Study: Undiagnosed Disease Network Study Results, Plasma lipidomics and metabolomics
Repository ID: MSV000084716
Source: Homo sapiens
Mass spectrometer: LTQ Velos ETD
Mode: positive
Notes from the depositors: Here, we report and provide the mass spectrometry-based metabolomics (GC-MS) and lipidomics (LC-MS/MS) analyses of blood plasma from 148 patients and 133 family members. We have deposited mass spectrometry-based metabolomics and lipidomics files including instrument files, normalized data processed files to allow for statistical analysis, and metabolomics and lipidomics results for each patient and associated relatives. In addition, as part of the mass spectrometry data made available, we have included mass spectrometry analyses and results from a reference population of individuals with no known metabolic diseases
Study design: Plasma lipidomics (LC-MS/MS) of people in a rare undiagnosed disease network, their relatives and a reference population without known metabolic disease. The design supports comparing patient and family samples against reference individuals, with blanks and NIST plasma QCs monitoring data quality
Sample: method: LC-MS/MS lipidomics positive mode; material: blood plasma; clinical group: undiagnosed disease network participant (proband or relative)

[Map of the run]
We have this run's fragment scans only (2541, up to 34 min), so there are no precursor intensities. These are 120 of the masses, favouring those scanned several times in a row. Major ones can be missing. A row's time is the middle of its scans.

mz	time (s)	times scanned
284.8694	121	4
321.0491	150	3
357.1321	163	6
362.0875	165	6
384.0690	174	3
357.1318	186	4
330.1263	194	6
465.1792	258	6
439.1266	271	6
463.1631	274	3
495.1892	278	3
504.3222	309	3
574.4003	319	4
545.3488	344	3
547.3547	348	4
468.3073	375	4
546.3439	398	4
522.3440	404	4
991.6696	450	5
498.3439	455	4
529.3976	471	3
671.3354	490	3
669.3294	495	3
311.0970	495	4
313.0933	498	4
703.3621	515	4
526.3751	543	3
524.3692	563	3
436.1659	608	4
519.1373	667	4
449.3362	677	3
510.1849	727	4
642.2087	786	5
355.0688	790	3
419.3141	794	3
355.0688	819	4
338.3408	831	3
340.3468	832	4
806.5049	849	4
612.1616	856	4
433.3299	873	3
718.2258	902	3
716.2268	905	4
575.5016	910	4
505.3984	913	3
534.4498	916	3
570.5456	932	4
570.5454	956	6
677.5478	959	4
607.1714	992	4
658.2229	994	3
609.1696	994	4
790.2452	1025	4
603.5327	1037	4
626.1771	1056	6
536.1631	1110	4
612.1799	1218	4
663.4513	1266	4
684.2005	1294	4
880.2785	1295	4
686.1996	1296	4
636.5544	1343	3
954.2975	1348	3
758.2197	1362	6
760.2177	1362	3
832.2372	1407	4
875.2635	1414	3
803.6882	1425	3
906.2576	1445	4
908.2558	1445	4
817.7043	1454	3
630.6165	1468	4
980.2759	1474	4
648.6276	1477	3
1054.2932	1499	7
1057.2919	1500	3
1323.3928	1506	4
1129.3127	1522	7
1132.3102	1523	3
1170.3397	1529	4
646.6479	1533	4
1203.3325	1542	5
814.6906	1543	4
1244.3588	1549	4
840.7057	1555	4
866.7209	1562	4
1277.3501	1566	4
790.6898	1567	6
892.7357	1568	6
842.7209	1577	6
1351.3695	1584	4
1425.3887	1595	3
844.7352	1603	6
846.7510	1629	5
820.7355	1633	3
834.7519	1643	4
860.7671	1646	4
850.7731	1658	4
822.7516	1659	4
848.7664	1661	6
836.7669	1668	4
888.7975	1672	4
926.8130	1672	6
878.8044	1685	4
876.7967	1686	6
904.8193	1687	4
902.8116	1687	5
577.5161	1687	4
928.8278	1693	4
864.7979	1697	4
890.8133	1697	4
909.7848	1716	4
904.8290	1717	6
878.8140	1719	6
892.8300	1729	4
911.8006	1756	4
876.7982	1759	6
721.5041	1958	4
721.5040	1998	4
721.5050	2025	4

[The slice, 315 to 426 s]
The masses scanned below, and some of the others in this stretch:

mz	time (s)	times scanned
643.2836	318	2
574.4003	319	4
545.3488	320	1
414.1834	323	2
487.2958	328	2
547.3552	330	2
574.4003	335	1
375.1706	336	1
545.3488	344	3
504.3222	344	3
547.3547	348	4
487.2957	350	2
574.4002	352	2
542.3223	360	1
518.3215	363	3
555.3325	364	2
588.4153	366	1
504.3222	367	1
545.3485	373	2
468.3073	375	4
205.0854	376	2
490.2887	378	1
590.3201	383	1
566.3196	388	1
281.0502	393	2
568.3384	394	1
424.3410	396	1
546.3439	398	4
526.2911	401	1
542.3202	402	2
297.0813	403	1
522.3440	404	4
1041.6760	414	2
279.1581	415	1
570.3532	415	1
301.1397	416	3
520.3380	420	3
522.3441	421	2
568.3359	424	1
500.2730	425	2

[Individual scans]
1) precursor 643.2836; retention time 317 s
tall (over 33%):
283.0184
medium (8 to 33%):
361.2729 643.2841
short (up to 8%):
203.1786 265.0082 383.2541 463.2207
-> [M+Na]+ of LPI 20:4, C29H49O12P. Confidence 0.91.
Peaks:
  283.0184 = C6H13NaO9P+
  361.2729 = C23H37O3+
  463.2207 = C23H37NaO6P+
  643.2841 = C29H49NaO12P+ precursor

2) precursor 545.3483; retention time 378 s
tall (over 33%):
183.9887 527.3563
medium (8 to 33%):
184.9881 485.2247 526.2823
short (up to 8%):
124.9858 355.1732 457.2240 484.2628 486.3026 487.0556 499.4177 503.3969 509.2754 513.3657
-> Ion formula probably C31H50N2O4P+. Another ion of the same compound would help confirm this. Much of the strong signal is not assigned to this ion.

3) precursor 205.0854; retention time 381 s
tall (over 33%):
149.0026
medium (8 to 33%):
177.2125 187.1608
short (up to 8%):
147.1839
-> Ion formula probably C12H13O3+. This scan alone may not settle the call. Much of the strong signal is not assigned to this ion.

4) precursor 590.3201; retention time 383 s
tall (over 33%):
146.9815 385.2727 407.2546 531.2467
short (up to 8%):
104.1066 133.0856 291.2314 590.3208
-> Probably LPC 22:6, C30H50NO7P, as [M+Na]+. Confidence 0.76.
Peaks:
  146.9815 = C2H5NaO4P+
  385.2727 = C25H37O3+
  531.2467 = C27H41NaO7P+ (C3H9N lost)
  590.3208 = C30H50NNaO7P+ precursor

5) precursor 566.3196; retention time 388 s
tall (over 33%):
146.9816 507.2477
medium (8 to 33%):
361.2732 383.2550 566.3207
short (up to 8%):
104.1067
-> Probably LPC 20:4, C28H50NO7P, as [M+Na]+. Confidence 0.89.
Peaks:
  146.9816 = C2H5NaO4P+
  361.2732 = C23H37O3+
  507.2477 = C25H41NaO7P+ (C3H9N lost)
  566.3207 = C28H50NNaO7P+ precursor

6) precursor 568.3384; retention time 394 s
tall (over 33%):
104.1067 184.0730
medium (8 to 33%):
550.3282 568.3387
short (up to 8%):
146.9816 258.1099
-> Probably LPC 22:6, C30H50NO7P, as [M+H]+. Confidence 0.84.
Peaks:
  104.1067 = C5H14NO+
  184.0730 = C5H15NO4P+
  550.3282 = C30H49NO6P+ (H2O lost)
  568.3387 = C30H51NO7P+ precursor

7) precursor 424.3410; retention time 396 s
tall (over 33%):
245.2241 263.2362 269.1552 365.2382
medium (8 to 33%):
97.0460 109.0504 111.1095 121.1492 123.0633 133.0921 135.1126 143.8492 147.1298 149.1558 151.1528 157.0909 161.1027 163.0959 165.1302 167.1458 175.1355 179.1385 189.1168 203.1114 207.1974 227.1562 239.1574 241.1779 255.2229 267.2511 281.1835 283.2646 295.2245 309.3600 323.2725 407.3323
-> Ion formula probably C25H46NO4+. This scan alone may not settle the call.

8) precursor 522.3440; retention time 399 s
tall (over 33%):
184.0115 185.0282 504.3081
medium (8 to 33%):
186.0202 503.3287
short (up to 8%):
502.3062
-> Ion formula probably C26H51NO7P+. The selected precursor is its M+2 isotope peak.

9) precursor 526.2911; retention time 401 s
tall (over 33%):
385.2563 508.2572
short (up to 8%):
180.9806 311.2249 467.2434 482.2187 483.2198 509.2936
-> Ion formula probably C27H45NO7P+. This scan alone may not settle the call. Confidence 0.70.
Peaks:
  508.2572 = C27H41O7P+•

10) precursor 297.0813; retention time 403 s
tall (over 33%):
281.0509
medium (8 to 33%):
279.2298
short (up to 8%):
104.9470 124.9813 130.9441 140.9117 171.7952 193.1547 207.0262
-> Tentatively Fluzinamide, CNC(=O)N1CC(Oc2cccc(C(F)(F)F)c2)C1 (C12H13F3N2O2, [M+Na]+). Confidence 0.62.
Candidates for C12H13F3N2O2 [M+Na]+, with the chance of each:
  Fluzinamide, CNC(=O)N1CC(Oc2cccc(C(F)(F)F)c2)C1 (62%)
  something else (38%)
Peaks:
  281.0509 = C11H9F3N2NaO2+ (CH4 lost)

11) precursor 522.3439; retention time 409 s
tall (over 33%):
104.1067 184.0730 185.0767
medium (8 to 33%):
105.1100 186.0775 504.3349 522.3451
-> A weak lead: LPC 18:2, C26H50NO7P, [M+H]+. The selected precursor is its M+2 isotope peak. Confidence 0.52.

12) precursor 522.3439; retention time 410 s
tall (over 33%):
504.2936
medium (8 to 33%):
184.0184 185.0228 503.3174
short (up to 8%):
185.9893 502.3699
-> Ion formula probably C26H51NO7P+. The selected precursor is its M+2 isotope peak.

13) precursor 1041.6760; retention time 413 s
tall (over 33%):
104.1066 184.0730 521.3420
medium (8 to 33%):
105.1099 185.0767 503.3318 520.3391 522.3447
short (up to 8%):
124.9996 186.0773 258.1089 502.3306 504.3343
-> Ion formula probably C52H101N2O14P2+. The selected precursor is its M+2 isotope peak. Confidence 0.77.

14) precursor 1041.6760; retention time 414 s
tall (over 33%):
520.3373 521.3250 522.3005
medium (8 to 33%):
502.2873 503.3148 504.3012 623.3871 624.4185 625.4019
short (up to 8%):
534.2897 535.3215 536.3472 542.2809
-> Ion formula probably C52H101N2O14P2+. The selected precursor is its M+2 isotope peak.

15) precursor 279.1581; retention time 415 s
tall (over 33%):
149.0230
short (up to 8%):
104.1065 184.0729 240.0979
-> [M+H]+ of C16H22O4; a weak lead is Dibutyl phthalate, CCCCOC(=O)c1ccccc1C(=O)OCCCC or something close to it. Confidence 0.52. Likely class: Benzene and substituted derivatives.
Peaks:
  149.0230 = C8H5O3+

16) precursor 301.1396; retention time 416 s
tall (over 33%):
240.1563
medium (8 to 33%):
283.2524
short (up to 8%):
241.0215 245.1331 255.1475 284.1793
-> Ion formula probably C16H22NaO4+. This scan alone may not settle the call.

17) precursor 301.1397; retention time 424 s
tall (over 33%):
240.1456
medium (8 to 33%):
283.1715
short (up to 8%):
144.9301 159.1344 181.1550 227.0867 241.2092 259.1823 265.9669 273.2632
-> The ion is C16H22NaO4+. Another ion of the same compound would help confirm this.

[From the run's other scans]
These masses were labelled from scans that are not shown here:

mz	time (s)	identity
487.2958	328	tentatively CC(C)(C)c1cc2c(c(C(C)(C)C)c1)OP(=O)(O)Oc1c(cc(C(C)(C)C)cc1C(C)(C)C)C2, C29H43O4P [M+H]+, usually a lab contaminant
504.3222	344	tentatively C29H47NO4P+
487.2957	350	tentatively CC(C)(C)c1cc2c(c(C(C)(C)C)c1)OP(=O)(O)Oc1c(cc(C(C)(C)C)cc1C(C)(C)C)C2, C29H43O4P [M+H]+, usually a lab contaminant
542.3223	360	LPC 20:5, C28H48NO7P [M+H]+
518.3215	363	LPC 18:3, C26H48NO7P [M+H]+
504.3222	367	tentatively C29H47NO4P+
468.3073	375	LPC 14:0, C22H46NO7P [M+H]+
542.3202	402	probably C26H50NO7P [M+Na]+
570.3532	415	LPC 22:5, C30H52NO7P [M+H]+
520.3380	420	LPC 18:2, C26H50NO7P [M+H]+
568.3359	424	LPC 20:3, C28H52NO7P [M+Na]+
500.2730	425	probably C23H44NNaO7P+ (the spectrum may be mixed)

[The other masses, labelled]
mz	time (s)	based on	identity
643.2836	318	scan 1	LPI 20:4, C29H49O12P [M+Na]+
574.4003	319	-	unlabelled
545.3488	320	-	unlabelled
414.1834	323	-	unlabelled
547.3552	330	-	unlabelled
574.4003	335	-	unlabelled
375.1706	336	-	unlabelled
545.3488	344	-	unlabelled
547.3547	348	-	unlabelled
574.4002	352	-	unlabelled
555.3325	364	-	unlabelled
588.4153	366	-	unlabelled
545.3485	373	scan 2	tentatively C31H50N2O4P+ (the spectrum may be mixed)
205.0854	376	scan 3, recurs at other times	tentatively C12H13O3+ (the spectrum may be mixed) (perhaps background, or a peak's tail)
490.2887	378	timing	probably [M+Na]+ of the molecule that gives 468.3073 (LPC 14:0)
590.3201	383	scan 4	likely LPC 22:6, C30H50NO7P [M+Na]+
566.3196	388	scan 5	likely LPC 20:4, C28H50NO7P [M+Na]+
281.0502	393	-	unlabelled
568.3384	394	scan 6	likely LPC 22:6, C30H50NO7P [M+H]+
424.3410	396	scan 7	tentatively C25H46NO4+
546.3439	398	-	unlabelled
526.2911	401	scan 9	tentatively C27H45NO7P+
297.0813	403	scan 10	tentatively Fluzinamide, C12H13F3N2O2 [M+Na]+
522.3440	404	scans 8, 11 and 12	perhaps an isotope peak of C26H51NO7P+
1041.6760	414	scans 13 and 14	perhaps an isotope peak of C52H101N2O14P2+
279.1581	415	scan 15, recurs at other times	tentatively Dibutyl phthalate or an isomer, C16H22O4 [M+H]+, usually a lab contaminant (perhaps background, or a peak's tail)
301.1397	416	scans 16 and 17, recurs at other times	tentatively C16H22NaO4+ (perhaps background, or a peak's tail)
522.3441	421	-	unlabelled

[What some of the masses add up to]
- At 375 s, 2 masses probably come from one molecule, LPC 14:0 (C22H46NO7P): 468.3073 [M+H]+ and 490.2887 [M+Na]+.